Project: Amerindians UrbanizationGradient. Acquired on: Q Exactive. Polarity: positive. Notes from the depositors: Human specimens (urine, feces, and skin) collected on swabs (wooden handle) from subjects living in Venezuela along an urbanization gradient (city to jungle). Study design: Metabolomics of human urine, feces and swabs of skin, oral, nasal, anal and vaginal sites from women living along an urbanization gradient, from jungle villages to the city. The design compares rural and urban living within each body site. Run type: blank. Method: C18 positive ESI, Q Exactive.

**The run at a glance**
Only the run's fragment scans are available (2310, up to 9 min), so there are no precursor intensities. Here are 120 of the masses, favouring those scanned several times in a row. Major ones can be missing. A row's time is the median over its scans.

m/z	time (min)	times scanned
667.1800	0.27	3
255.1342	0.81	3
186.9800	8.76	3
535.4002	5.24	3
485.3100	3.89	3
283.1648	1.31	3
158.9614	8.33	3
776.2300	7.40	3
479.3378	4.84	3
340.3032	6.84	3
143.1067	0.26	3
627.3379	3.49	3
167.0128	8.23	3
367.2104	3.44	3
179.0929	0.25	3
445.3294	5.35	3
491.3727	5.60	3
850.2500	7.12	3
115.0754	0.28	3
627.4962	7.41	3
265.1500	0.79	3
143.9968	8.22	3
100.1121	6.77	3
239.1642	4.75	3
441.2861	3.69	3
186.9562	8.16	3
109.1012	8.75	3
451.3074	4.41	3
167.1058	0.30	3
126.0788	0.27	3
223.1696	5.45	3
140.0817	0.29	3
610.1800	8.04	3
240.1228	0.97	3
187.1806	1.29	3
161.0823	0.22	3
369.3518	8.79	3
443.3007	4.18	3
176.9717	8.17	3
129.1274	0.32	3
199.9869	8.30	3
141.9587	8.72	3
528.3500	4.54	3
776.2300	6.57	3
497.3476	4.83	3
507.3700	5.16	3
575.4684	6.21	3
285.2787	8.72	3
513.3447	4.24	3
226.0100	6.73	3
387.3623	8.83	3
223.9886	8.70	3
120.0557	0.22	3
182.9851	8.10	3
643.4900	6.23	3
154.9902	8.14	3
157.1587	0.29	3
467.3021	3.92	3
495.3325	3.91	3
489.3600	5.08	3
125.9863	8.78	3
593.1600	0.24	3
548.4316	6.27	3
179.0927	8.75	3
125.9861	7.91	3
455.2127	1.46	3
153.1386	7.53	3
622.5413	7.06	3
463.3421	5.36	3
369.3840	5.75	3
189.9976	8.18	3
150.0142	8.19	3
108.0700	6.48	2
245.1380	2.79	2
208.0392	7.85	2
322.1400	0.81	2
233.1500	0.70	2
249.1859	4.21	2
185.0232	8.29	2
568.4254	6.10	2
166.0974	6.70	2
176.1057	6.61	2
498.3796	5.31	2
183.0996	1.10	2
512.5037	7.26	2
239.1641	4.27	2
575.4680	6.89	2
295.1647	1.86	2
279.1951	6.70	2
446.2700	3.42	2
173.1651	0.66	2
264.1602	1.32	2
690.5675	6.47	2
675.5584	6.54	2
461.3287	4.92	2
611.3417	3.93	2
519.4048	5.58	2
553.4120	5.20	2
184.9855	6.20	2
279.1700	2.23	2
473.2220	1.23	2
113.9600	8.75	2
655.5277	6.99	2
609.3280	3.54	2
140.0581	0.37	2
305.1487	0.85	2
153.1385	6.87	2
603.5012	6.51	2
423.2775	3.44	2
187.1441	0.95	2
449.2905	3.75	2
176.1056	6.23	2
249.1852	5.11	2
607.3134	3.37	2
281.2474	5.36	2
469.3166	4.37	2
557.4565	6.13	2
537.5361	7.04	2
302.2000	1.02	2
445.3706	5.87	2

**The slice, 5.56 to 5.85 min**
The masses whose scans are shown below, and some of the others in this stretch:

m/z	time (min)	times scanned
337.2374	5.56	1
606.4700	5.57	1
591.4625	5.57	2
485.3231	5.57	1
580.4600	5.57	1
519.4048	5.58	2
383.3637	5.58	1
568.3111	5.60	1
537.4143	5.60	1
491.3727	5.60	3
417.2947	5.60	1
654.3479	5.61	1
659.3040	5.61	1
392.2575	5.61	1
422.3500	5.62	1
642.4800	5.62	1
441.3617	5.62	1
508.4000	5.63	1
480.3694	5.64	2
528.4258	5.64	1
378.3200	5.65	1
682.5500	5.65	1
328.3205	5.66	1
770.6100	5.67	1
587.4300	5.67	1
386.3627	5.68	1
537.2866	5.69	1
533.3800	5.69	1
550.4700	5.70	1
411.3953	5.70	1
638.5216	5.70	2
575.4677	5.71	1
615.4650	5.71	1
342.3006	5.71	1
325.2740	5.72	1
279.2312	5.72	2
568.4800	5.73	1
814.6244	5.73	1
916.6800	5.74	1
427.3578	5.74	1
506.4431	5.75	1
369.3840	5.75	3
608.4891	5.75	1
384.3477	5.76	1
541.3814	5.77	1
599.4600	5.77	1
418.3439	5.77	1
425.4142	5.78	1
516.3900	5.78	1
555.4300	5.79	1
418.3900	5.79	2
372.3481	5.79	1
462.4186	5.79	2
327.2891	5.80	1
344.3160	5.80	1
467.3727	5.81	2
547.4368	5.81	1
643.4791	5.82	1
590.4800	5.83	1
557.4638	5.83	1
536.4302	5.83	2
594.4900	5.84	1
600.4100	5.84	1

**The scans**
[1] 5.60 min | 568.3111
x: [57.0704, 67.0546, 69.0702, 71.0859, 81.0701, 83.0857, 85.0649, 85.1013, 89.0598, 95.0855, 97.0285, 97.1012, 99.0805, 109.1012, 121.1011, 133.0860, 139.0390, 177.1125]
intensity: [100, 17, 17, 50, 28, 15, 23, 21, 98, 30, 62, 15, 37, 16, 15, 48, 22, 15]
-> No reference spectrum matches. Tentative formulas, best first: C29H46NO10+, score 0.31. Fragments with one fitting formula: 109.1012 C8H13+, 97.1012 C7H13+, 95.0855 C7H11+, 89.0598 C4H9O2+, 85.1013 C6H13+, 83.0857 C6H11+, 81.0701 C6H9+, 71.0859 C5H11+, 69.0702 C5H9+, 67.0546 C5H7+, 57.0704 C4H9+.

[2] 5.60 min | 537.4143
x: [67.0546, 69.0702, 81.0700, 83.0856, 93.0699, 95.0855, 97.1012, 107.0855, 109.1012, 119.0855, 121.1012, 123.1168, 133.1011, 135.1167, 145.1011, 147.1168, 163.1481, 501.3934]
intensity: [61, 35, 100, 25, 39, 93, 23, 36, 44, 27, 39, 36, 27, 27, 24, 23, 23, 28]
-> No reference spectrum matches. No confident formula. Precursor loses 2 H2O to 501.3934. Fragments with one fitting formula: 163.1481 C12H19+, 147.1168 C11H15+, 145.1011 C11H13+, 135.1167 C10H15+, 123.1168 C9H15+, 119.0855 C9H11+, 109.1012 C8H13+, 107.0855 C8H11+, 97.1012 C7H13+, 95.0855 C7H11+, 93.0699 C7H9+, 83.0856 C6H11+, 81.0700 C6H9+, 69.0702 C5H9+, 67.0546 C5H7+.

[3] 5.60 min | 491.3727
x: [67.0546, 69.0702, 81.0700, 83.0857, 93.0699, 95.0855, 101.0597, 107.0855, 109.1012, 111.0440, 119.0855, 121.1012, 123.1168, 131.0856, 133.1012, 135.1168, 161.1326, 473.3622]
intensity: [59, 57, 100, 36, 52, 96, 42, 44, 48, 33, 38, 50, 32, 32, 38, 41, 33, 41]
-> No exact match. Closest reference: Panaxatriol, CC1(C)CCCC(C)(C2CCC3(C)C2C(O)CC2C4(C)CCC(O)C(C)(C)C4C(O)CC23C)O1 ([M+H-H2O]+ 459.3833), shifted by +31.9898 (+O2). (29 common, 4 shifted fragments) That gives C30H51O5+. Probably two more oxygens; the site is not known. The link is tentative.
Peak assignments: 67.0546 C5H7+; 69.0702 C5H9+; 81.0700 C6H9+; 83.0857 C6H11+; 93.0699 C7H9+; 95.0855 C7H11+; 101.0597 C5H9O2+; 107.0855 C8H11+; 109.1012 C8H13+; 111.0440 C6H7O2+; 119.0855 C9H11+; 123.1168 C9H15+; 131.0856 C10H11+; 135.1168 C10H15+; 161.1326 C12H17+; 473.3622 C30H49O4+ loss of H2O

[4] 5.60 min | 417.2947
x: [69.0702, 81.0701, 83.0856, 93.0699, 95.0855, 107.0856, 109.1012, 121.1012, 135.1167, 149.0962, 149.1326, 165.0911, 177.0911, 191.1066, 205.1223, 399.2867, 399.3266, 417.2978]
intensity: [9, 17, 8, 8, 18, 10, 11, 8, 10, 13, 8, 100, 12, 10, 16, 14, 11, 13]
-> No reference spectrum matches. Tentative formulas, best first: C21H41N2O6+, score 0.68. If right, neutral C21H40N2O6, [M+H]+. If C21H41N2O6+: assigned product ions: 399.2867 C21H39N2O5+, 205.1223 C13H17O2+, 191.1066 C12H15O2+, 177.0911 C11H13O2+, 165.0911 C10H13O2+, 149.1326 C11H17+, 149.0962 C10H13O+, 135.1167 C10H15+, 109.1012 C8H13+, 107.0856 C8H11+, 95.0855 C7H11+, 93.0699 C7H9+, 83.0856 C6H11+, 81.0701 C6H9+, 69.0702 C5H9+.

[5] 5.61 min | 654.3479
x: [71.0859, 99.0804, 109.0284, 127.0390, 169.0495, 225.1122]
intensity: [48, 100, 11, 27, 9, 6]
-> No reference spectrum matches. Tentative formulas, best first: C33H52NO12+, score 0.20. Fragments with one fitting formula: 71.0859 C5H11+.

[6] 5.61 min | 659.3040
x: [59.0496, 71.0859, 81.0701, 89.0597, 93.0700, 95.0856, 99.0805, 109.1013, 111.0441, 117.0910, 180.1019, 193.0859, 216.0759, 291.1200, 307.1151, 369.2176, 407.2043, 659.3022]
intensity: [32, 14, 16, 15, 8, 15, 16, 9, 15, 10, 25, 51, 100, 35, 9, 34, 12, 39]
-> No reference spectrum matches. No confident formula. Fragments with one fitting formula: 109.1013 C8H13+, 95.0856 C7H11+, 93.0700 C7H9+, 89.0597 C4H9O2+, 81.0701 C6H9+, 71.0859 C5H11+, 59.0496 C3H7O+.

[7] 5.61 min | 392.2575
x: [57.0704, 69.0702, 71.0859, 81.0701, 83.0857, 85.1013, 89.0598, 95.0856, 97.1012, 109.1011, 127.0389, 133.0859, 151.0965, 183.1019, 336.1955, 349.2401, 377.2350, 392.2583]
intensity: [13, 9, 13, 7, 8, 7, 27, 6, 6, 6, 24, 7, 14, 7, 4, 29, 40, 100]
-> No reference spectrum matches. Tentative formulas, best first: C18H38N3O4S+, score 0.18. Fragments with one fitting formula: 109.1011 C8H13+, 97.1012 C7H13+, 95.0856 C7H11+, 89.0598 C4H9O2+, 85.1013 C6H13+, 83.0857 C6H11+, 81.0701 C6H9+, 71.0859 C5H11+, 69.0702 C5H9+, 57.0704 C4H9+.

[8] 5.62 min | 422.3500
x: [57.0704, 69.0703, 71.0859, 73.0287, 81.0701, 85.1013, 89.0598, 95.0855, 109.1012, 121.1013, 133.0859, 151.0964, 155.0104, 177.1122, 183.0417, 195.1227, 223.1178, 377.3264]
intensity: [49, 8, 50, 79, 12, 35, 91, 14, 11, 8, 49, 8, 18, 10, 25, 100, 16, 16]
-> C22H48NO6+; most likely C22H44O6 as [M+NH4]+. No structure assigned. Likely class: Carboxylic acids and derivatives.
Candidates for C22H44O6 [M+NH4]+, with the chance of each: CCCCCCCCCCCCCOCCOCCOCCOCCOC=O (in silico), p=20%; none of these, p=80%
Peak assignments: 57.0704 C4H9+; 69.0703 C5H9+; 71.0859 C5H11+; 73.0287 C3H5O2+; 81.0701 C6H9+; 85.1013 C6H13+; 95.0855 C7H11+; 109.1012 C8H13+; 151.0964 C6H15O4+; 195.1227 C8H19O5+; 223.1178 C9H19O6+; 377.3264 C21H45O5+ loss of CH3NO

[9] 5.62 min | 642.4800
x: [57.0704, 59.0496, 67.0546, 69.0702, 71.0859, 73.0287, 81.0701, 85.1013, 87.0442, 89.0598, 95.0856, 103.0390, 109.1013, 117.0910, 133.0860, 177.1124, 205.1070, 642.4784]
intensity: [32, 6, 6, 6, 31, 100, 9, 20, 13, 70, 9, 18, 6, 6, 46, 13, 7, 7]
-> C32H68NO11+; most likely C32H64O11 as [M+NH4]+. No structure assigned.
Candidates for C32H64O11 [M+NH4]+, with the chance of each: CCCCCCCCCCCCCOCCOCCOCCOCCOCCOCCOCCOCCOCCOC=O (in silico), p=15%; CCCCCCCCCCCCCOCCOCCOCCOCCOCCOCCOCCOCCOCCC(=O)O, p=5%; none of these, p=80%
Peak assignments: 57.0704 C4H9+; 59.0496 C3H7O+; 67.0546 C5H7+; 69.0702 C5H9+; 71.0859 C5H11+; 73.0287 C3H5O2+; 81.0701 C6H9+; 85.1013 C6H13+; 87.0442 C4H7O2+; 89.0598 C4H9O2+; 95.0856 C7H11+; 103.0390 C4H7O3+; 109.1013 C8H13+; 117.0910 C6H13O2+; 177.1124 C8H17O4+; 205.1070 C9H17O5+; 642.4784 C32H68NO11+ precursor

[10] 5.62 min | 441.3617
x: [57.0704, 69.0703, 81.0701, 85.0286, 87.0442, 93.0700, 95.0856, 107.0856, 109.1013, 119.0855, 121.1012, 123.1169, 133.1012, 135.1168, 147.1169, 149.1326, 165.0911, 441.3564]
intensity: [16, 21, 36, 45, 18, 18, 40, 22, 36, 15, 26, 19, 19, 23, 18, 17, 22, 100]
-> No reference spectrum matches. No confident formula. Fragments with one fitting formula: 149.1326 C11H17+, 147.1169 C11H15+, 135.1168 C10H15+, 123.1169 C9H15+, 119.0855 C9H11+, 109.1013 C8H13+, 107.0856 C8H11+, 95.0856 C7H11+, 93.0700 C7H9+, 87.0442 C4H7O2+, 85.0286 C4H5O2+, 81.0701 C6H9+, 69.0703 C5H9+, 57.0704 C4H9+.

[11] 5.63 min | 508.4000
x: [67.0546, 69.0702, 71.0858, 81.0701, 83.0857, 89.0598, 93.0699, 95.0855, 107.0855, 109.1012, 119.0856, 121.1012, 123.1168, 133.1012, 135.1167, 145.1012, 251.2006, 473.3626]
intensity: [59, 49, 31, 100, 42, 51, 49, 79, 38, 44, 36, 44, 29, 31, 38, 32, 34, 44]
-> C30H54NO5+; most likely C30H50O5 as [M+NH4]+. No structure assigned.
Peak assignments: 67.0546 C5H7+; 69.0702 C5H9+; 71.0858 C5H11+; 81.0701 C6H9+; 83.0857 C6H11+; 93.0699 C7H9+; 95.0855 C7H11+; 107.0855 C8H11+; 109.1012 C8H13+; 119.0856 C9H11+; 123.1168 C9H15+; 135.1167 C10H15+; 145.1012 C11H13+; 251.2006 C16H27O2+; 473.3626 C30H49O4+ loss of H2O + NH3

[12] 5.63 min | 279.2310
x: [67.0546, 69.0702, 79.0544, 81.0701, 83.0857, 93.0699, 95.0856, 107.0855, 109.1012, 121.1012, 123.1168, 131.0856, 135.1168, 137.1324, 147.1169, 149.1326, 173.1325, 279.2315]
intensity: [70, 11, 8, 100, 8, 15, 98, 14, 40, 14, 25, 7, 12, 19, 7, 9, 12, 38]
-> Composition C18H31O2+; not identified further. Likely class: Fatty Acyls.
Peak assignments: 67.0546 C5H7+; 69.0702 C5H9+; 79.0544 C6H7+; 81.0701 C6H9+; 83.0857 C6H11+; 93.0699 C7H9+; 95.0856 C7H11+; 107.0855 C8H11+; 109.1012 C8H13+; 123.1168 C9H15+; 131.0856 C10H11+; 135.1168 C10H15+; 137.1324 C10H17+; 147.1169 C11H15+; 149.1326 C11H17+; 279.2315 C18H31O2+ precursor

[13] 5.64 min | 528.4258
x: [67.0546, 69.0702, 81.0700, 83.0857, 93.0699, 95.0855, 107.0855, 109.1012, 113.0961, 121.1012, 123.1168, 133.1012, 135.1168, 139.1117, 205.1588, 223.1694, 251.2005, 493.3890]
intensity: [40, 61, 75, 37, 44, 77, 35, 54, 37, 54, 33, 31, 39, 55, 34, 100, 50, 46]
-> C30H58NO6+; most likely C30H54O6 as [M+NH4]+. No structure assigned. This scan alone may not settle the call.
Peak assignments: 67.0546 C5H7+; 69.0702 C5H9+; 81.0700 C6H9+; 83.0857 C6H11+; 93.0699 C7H9+; 95.0855 C7H11+; 107.0855 C8H11+; 109.1012 C8H13+; 113.0961 C7H13O+; 123.1168 C9H15+; 135.1168 C10H15+; 139.1117 C9H15O+; 205.1588 C14H21O+; 223.1694 C14H23O2+; 251.2005 C16H27O2+; 493.3890 C30H53O5+ loss of H2O + NH3

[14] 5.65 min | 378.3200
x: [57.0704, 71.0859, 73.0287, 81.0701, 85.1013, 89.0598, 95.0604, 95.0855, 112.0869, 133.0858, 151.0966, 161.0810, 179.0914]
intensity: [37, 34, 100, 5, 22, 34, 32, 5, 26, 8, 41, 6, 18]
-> C20H44NO5+; most likely C20H40O5 as [M+NH4]+. No structure assigned.
Candidates for C20H40O5 [M+NH4]+, with the chance of each: CCCCCCCCCCCCCOCCOCCOCCOC=O (in silico), p=17%; none of these, p=83%
Peak assignments: 57.0704 C4H9+; 71.0859 C5H11+; 73.0287 C3H5O2+; 81.0701 C6H9+; 85.1013 C6H13+; 95.0855 C7H11+; 151.0966 C6H15O4+; 161.0810 C7H13O4+; 179.0914 C7H15O5+

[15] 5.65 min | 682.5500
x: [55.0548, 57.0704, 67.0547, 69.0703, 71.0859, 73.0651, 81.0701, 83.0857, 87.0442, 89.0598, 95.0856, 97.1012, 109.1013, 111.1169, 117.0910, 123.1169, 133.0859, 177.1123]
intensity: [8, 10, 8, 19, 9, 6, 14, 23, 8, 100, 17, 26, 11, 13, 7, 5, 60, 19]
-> [M+NH4]+ of C36H72O10; a weak lead is CCCCCCCCC=CCCCCCCCCOCCOCCOCCOCCOCCOCCOCCOCCOCCO or something close to it. Likely class: Organooxygen compounds.
Peak assignments: 55.0548 C4H7+; 57.0704 C4H9+; 67.0547 C5H7+; 69.0703 C5H9+; 71.0859 C5H11+; 73.0651 C4H9O+; 81.0701 C6H9+; 83.0857 C6H11+; 87.0442 C4H7O2+; 95.0856 C7H11+; 97.1012 C7H13+; 109.1013 C8H13+; 111.1169 C8H15+; 117.0910 C6H13O2+; 123.1169 C9H15+

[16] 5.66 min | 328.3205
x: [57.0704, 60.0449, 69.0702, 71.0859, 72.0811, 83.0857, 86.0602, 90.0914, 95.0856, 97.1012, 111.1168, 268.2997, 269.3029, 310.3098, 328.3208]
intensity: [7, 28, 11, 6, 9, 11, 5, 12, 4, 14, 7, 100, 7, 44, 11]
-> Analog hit: N-(10-hydroxy-10-methylundecyl)acetamide | CC(=O)NCCCCCCCCCC(C)(C)O | [M+H]+ | delta +84.0939 | +C6H12. 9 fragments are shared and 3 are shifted. So [M+H]+ of C20H41NO2. The link is tentative.
Peak assignments: 57.0704 C4H9+; 60.0449 C2H6NO+; 69.0702 C5H9+; 71.0859 C5H11+; 83.0857 C6H11+; 97.1012 C7H13+; 111.1168 C8H15+; 268.2997 C18H38N+ loss of C2H4O2; 310.3098 C20H40NO+ loss of H2O; 328.3208 C20H42NO2+ precursor

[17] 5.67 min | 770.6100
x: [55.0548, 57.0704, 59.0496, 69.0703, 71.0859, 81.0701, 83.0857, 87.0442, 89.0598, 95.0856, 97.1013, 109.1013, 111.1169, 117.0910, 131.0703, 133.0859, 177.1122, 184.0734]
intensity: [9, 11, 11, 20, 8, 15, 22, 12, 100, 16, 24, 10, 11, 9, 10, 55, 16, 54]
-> [M+H]+ of PC O-36:3, C44H84NO7P (rule-based lipid annotation). Sum composition; the individual chains are not resolved.
Peak assignments: 55.0548 C4H7+; 57.0704 C4H9+; 59.0496 C3H7O+; 69.0703 C5H9+; 71.0859 C5H11+; 81.0701 C6H9+; 83.0857 C6H11+; 87.0442 C4H7O2+; 95.0856 C7H11+; 97.1013 C7H13+; 109.1013 C8H13+; 111.1169 C8H15+; 117.0910 C6H13O2+; 131.0703 C6H11O3+; 184.0734 C5H15NO4P+

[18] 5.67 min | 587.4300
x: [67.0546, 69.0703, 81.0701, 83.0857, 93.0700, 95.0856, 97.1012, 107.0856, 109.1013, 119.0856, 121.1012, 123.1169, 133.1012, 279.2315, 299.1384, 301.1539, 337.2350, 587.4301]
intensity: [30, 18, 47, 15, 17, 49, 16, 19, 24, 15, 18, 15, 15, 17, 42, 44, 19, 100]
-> C34H60NaO6+; most likely C34H60O6 as [M+Na]+. No structure assigned. This ion alone may not settle the call.
Peak assignments: 67.0546 C5H7+; 69.0703 C5H9+; 81.0701 C6H9+; 83.0857 C6H11+; 93.0700 C7H9+; 95.0856 C7H11+; 97.1012 C7H13+; 107.0856 C8H11+; 109.1013 C8H13+; 119.0856 C9H11+; 123.1169 C9H15+; 337.2350 C18H34NaO4+; 587.4301 C34H60NaO6+ precursor

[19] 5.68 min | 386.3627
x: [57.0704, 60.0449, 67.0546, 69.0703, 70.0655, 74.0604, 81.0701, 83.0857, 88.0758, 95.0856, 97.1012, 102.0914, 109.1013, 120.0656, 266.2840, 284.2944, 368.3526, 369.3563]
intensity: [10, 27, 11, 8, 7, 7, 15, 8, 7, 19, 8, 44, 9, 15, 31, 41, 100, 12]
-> Probably Cer 23:0;O2, C23H47NO3, as [M+H]+.
Peak assignments: 57.0704 C4H9+; 60.0449 C2H6NO+; 67.0546 C5H7+; 69.0703 C5H9+; 70.0655 C4H8N+; 74.0604 C3H8NO+; 81.0701 C6H9+; 83.0857 C6H11+; 88.0758 C4H10NO+; 95.0856 C7H11+; 97.1012 C7H13+; 102.0914 C5H12NO+; 109.1013 C8H13+; 120.0656 C4H10NO3+; 266.2840 C18H36N+; 284.2944 C18H38NO+; 368.3526 C23H46NO2+ loss of H2O

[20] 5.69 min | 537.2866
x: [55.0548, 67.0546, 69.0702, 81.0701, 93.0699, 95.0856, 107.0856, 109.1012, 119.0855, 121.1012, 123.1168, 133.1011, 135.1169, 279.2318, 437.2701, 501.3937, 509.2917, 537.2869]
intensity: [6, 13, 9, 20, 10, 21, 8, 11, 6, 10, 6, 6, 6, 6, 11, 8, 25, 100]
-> C33H37N4O3+; most likely C33H36N4O3 as [M+H]+. No structure assigned.
Peak assignments: 55.0548 C4H7+; 67.0546 C5H7+; 69.0702 C5H9+; 81.0701 C6H9+; 93.0699 C7H9+; 95.0856 C7H11+; 107.0856 C8H11+; 109.1012 C8H13+; 119.0855 C9H11+; 123.1168 C9H15+; 135.1169 C10H15+; 437.2701 C29H33N4+; 509.2917 C32H37N4O2+ loss of CO; 537.2869 C33H37N4O3+ precursor

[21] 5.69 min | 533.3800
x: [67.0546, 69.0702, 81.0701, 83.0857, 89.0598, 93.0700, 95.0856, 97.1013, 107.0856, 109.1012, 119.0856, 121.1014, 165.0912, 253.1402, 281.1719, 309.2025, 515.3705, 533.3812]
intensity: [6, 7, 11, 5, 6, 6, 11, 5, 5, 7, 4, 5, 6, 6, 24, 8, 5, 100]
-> Appears at about the same time as scan 13, and together they fit one molecule, C30H54O6, as [M+NH4]+ there and [M+Na]+ here. So this ion is probably C30H54NaO6+.
Peak assignments: 67.0546 C5H7+; 69.0702 C5H9+; 81.0701 C6H9+; 83.0857 C6H11+; 93.0700 C7H9+; 95.0856 C7H11+; 97.1013 C7H13+; 107.0856 C8H11+; 109.1012 C8H13+; 119.0856 C9H11+; 165.0912 C10H13O2+; 253.1402 C12H22NaO4+; 281.1719 C14H26NaO4+; 309.2025 C16H30NaO4+; 515.3705 C30H52NaO5+ loss of H2O; 533.3812 C30H54NaO6+ precursor

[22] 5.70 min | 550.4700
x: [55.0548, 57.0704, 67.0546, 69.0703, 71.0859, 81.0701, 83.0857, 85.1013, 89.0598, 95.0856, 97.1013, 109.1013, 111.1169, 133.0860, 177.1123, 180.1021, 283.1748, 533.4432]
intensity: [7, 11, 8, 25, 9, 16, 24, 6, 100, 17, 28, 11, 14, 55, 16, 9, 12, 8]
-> [M+NH4]+ of C30H60O7; a weak lead is CCCCCCCCC=CCCCCCCCCOCCOCCOCCOCCOCCOCCO or something close to it. Likely class: Organooxygen compounds.
Peak assignments: 55.0548 C4H7+; 57.0704 C4H9+; 67.0546 C5H7+; 69.0703 C5H9+; 71.0859 C5H11+; 81.0701 C6H9+; 83.0857 C6H11+; 85.1013 C6H13+; 95.0856 C7H11+; 97.1013 C7H13+; 109.1013 C8H13+; 111.1169 C8H15+; 180.1021 C10H14NO2+; 283.1748 C12H27O7+; 533.4432 C30H61O7+ loss of NH3

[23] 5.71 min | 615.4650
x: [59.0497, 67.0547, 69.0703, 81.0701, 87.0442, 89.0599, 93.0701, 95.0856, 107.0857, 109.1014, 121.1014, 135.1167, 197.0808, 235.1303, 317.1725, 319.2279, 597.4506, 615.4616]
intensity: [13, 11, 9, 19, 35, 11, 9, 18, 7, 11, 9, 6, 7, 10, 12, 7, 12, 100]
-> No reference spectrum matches. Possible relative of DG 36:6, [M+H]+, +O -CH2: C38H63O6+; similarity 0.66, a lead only. No confident formula. Fragments with one fitting formula: 135.1167 C10H15+, 109.1014 C8H13+, 107.0857 C8H11+, 95.0856 C7H11+, 93.0701 C7H9+, 89.0599 C4H9O2+, 87.0442 C4H7O2+, 81.0701 C6H9+, 69.0703 C5H9+, 67.0547 C5H7+, 59.0497 C3H7O+.

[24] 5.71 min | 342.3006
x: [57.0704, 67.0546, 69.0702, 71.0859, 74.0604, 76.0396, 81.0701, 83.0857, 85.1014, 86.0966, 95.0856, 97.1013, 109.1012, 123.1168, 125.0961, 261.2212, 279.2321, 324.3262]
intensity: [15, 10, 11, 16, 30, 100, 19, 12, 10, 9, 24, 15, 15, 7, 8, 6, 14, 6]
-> [M+H]+ of N-Stearoylglycine (C20H39NO3); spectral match. CCCCCCCCCCCCCCCCCC(=O)NCC(=O)O Branching and double-bond position are not determined by this spectrum. (Organic acids and derivatives > Carboxylic acids and derivatives).
Peak assignments: 57.0704 C4H9+; 67.0546 C5H7+; 69.0702 C5H9+; 71.0859 C5H11+; 74.0604 C3H8NO+; 76.0396 C2H6NO2+; 81.0701 C6H9+; 83.0857 C6H11+; 85.1014 C6H13+; 86.0966 C5H12N+; 95.0856 C7H11+; 97.1013 C7H13+; 109.1012 C8H13+; 123.1168 C9H15+; 125.0961 C8H13O+; 261.2212 C18H29O+; 279.2321 C18H31O2+

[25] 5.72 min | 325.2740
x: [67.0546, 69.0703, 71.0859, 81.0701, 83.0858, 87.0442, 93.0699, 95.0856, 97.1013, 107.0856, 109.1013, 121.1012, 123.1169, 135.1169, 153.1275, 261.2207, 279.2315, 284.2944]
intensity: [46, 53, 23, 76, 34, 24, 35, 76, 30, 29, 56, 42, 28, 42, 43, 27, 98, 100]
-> Elutes with scan 24, and together they fit one molecule, C20H39NO3, as [M+H]+ there and [M+H-NH3]+ here. So this ion is probably C20H37O3+.
Peak assignments: 67.0546 C5H7+; 69.0703 C5H9+; 71.0859 C5H11+; 81.0701 C6H9+; 83.0858 C6H11+; 87.0442 C4H7O2+; 93.0699 C7H9+; 95.0856 C7H11+; 97.1013 C7H13+; 107.0856 C8H11+; 109.1013 C8H13+; 123.1169 C9H15+; 135.1169 C10H15+; 153.1275 C10H17O+; 261.2207 C18H29O+; 279.2315 C18H31O2+ loss of C2H6O

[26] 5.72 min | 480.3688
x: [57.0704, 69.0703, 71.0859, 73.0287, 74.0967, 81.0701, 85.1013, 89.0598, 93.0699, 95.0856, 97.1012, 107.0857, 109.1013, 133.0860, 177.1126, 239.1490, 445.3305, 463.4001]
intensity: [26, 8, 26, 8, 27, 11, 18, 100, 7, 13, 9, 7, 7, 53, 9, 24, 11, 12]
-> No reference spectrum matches. No confident formula. Precursor loses H2O + NH3 to 445.3305. Fragments with one fitting formula: 109.1013 C8H13+, 107.0857 C8H11+, 97.1012 C7H13+, 95.0856 C7H11+, 93.0699 C7H9+, 89.0598 C4H9O2+, 85.1013 C6H13+, 81.0701 C6H9+, 74.0967 C4H12N+, 73.0287 C3H5O2+, 71.0859 C5H11+, 69.0703 C5H9+, 57.0704 C4H9+.

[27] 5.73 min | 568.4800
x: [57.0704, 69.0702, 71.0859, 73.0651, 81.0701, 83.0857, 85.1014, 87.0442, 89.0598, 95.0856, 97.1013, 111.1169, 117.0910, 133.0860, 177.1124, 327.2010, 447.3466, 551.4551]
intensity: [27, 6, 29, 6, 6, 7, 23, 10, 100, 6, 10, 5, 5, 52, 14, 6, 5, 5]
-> [M+NH4]+ of C30H62O8; a weak lead is CCCCCCCCCCCCCCCCOCCOCCOCCOCCOCCOCCOCCO or something close to it. Likely class: Organooxygen compounds.
Peak assignments: 57.0704 C4H9+; 69.0702 C5H9+; 71.0859 C5H11+; 73.0651 C4H9O+; 81.0701 C6H9+; 83.0857 C6H11+; 85.1014 C6H13+; 87.0442 C4H7O2+; 95.0856 C7H11+; 97.1013 C7H13+; 111.1169 C8H15+; 117.0910 C6H13O2+; 327.2010 C14H31O8+; 551.4551 C30H63O8+ loss of NH3

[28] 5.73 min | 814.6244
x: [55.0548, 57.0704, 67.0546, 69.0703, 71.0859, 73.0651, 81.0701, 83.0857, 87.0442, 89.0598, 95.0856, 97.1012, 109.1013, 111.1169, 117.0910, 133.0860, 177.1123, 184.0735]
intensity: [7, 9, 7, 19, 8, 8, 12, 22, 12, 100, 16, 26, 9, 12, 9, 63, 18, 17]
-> C42H88NO13+; most likely C42H84O13 as [M+NH4]+. No structure assigned. Likely class: Organooxygen compounds.
Candidates for C42H84O13 [M+NH4]+, with the chance of each: CCCCCCCCC=CCCCCCCCCOCCOCCOCCOCCOCCOCCOCCOCCOCCOCCOCCOCCO (in silico), p=14%; none of these, p=86%
Peak assignments: 55.0548 C4H7+; 57.0704 C4H9+; 67.0546 C5H7+; 69.0703 C5H9+; 71.0859 C5H11+; 73.0651 C4H9O+; 81.0701 C6H9+; 83.0857 C6H11+; 87.0442 C4H7O2+; 89.0598 C4H9O2+; 95.0856 C7H11+; 97.1012 C7H13+; 109.1013 C8H13+; 111.1169 C8H15+; 117.0910 C6H13O2+; 177.1123 C8H17O4+

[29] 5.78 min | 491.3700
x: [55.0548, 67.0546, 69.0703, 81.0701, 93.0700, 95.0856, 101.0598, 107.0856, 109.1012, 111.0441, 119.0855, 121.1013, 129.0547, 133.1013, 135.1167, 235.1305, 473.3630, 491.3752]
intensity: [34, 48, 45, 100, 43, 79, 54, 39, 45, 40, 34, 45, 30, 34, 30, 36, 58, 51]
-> Elutes with scan 11, and together they fit one molecule, C30H50O5, as [M+NH4]+ there and [M+H]+ here. That would make the ion C30H51O5+.
Peak assignments: 55.0548 C4H7+; 67.0546 C5H7+; 69.0703 C5H9+; 81.0701 C6H9+; 93.0700 C7H9+; 95.0856 C7H11+; 101.0598 C5H9O2+; 107.0856 C8H11+; 109.1012 C8H13+; 111.0441 C6H7O2+; 119.0855 C9H11+; 129.0547 C6H9O3+; 135.1167 C10H15+; 473.3630 C30H49O4+ loss of H2O; 491.3752 C30H51O5+ precursor

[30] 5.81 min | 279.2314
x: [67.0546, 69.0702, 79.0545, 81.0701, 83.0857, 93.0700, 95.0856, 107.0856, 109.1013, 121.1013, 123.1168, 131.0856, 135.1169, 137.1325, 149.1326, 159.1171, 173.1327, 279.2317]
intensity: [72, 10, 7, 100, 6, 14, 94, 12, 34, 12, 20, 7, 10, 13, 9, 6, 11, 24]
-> Composition C18H31O2+; not identified further. Likely class: Fatty Acyls.
Peak assignments: 67.0546 C5H7+; 69.0702 C5H9+; 79.0545 C6H7+; 81.0701 C6H9+; 83.0857 C6H11+; 93.0700 C7H9+; 95.0856 C7H11+; 107.0856 C8H11+; 109.1013 C8H13+; 123.1168 C9H15+; 131.0856 C10H11+; 135.1169 C10H15+; 137.1325 C10H17+; 149.1326 C11H17+; 279.2317 C18H31O2+ precursor

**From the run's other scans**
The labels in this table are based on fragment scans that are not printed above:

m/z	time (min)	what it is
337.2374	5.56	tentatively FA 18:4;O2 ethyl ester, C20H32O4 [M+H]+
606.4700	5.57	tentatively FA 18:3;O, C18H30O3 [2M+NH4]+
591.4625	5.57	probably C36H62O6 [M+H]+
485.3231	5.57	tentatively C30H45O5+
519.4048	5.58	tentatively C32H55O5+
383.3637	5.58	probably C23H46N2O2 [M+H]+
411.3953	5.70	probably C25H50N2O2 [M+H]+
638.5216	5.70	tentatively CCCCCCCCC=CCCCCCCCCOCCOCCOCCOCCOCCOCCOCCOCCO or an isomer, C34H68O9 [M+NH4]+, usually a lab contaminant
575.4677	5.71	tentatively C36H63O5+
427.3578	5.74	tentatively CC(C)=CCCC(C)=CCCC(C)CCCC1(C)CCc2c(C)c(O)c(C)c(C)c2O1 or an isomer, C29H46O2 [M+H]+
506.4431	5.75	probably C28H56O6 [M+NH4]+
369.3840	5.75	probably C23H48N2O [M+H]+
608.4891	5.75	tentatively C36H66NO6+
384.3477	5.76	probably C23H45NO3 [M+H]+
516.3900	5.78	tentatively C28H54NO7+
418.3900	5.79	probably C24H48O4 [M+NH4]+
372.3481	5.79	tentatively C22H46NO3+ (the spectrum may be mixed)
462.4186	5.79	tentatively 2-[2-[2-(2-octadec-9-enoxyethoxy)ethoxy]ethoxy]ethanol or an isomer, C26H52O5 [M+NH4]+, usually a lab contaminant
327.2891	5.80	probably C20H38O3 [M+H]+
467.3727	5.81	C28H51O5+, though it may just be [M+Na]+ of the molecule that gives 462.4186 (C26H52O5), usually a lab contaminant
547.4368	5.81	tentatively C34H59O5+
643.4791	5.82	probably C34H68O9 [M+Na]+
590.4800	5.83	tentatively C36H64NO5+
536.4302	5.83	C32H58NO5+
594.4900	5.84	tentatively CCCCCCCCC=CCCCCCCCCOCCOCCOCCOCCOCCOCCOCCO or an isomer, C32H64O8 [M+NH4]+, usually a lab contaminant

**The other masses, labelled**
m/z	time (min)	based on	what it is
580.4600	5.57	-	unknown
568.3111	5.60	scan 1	unknown
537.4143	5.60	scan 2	unknown
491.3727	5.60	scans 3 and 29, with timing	probably [M+H]+ of the molecule that gives 508.4000 (C30H50O5)
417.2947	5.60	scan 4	unknown
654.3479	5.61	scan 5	unknown
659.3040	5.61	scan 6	unknown
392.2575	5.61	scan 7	unknown
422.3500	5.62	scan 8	probably C22H44O6 [M+NH4]+
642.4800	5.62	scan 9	probably C32H64O11 [M+NH4]+
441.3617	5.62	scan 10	unknown
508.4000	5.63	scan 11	probably C30H50O5 [M+NH4]+
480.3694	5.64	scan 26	unknown
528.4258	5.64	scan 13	probably C30H54O6 [M+NH4]+
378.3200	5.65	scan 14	probably C20H40O5 [M+NH4]+
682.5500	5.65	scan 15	tentatively CCCCCCCCC=CCCCCCCCCOCCOCCOCCOCCOCCOCCOCCOCCOCCO or an isomer, C36H72O10 [M+NH4]+, usually a lab contaminant
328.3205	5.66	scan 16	probably C20H41NO2 [M+H]+
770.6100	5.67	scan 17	PC O-36:3, C44H84NO7P [M+H]+
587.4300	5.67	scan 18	probably C34H60O6 [M+Na]+
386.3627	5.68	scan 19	likely Cer 23:0;O2, C23H47NO3 [M+H]+
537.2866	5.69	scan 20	probably C33H36N4O3 [M+H]+
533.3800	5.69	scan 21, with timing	probably [M+Na]+ of the molecule that gives 528.4258 (C30H54O6)
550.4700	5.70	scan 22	tentatively CCCCCCCCC=CCCCCCCCCOCCOCCOCCOCCOCCOCCO or an isomer, C30H60O7 [M+NH4]+, usually a lab contaminant
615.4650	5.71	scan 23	unknown
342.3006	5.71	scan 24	putatively N-Stearoylglycine or an isomer, C20H39NO3 [M+H]+
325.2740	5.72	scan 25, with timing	probably [M+H-NH3]+ of the molecule that gives 342.3006 (putatively N-Stearoylglycine or an isomer)
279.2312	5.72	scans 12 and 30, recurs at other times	C18H31O2+ (perhaps background, or a peak's tail)
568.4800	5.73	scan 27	tentatively CCCCCCCCCCCCCCCCOCCOCCOCCOCCOCCOCCOCCO or an isomer, C30H62O8 [M+NH4]+, usually a lab contaminant
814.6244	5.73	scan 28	probably C42H84O13 [M+NH4]+
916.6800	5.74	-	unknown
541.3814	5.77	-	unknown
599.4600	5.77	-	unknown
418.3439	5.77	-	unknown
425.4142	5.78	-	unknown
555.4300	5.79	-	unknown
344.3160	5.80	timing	probably [M+NH4]+ of the molecule that gives 327.2891 (C20H38O3)
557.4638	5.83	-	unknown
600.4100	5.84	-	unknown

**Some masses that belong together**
- At 5.63 min, 2 masses probably come from one molecule, C30H50O5: 508.4000 [M+NH4]+ and 491.3727 [M+H]+.
- At 5.64 min, 2 masses probably come from one molecule, C30H54O6: 528.4258 [M+NH4]+ and 533.3800 [M+Na]+.
- At 5.71 min, 2 masses probably come from one molecule, putatively N-Stearoylglycine or an isomer (C20H39NO3): 342.3006 [M+H]+ and 325.2740 [M+H-NH3]+.
- At 5.80 min, 2 masses probably come from one molecule, C20H38O3: 327.2891 [M+H]+ and 344.3160 [M+NH4]+.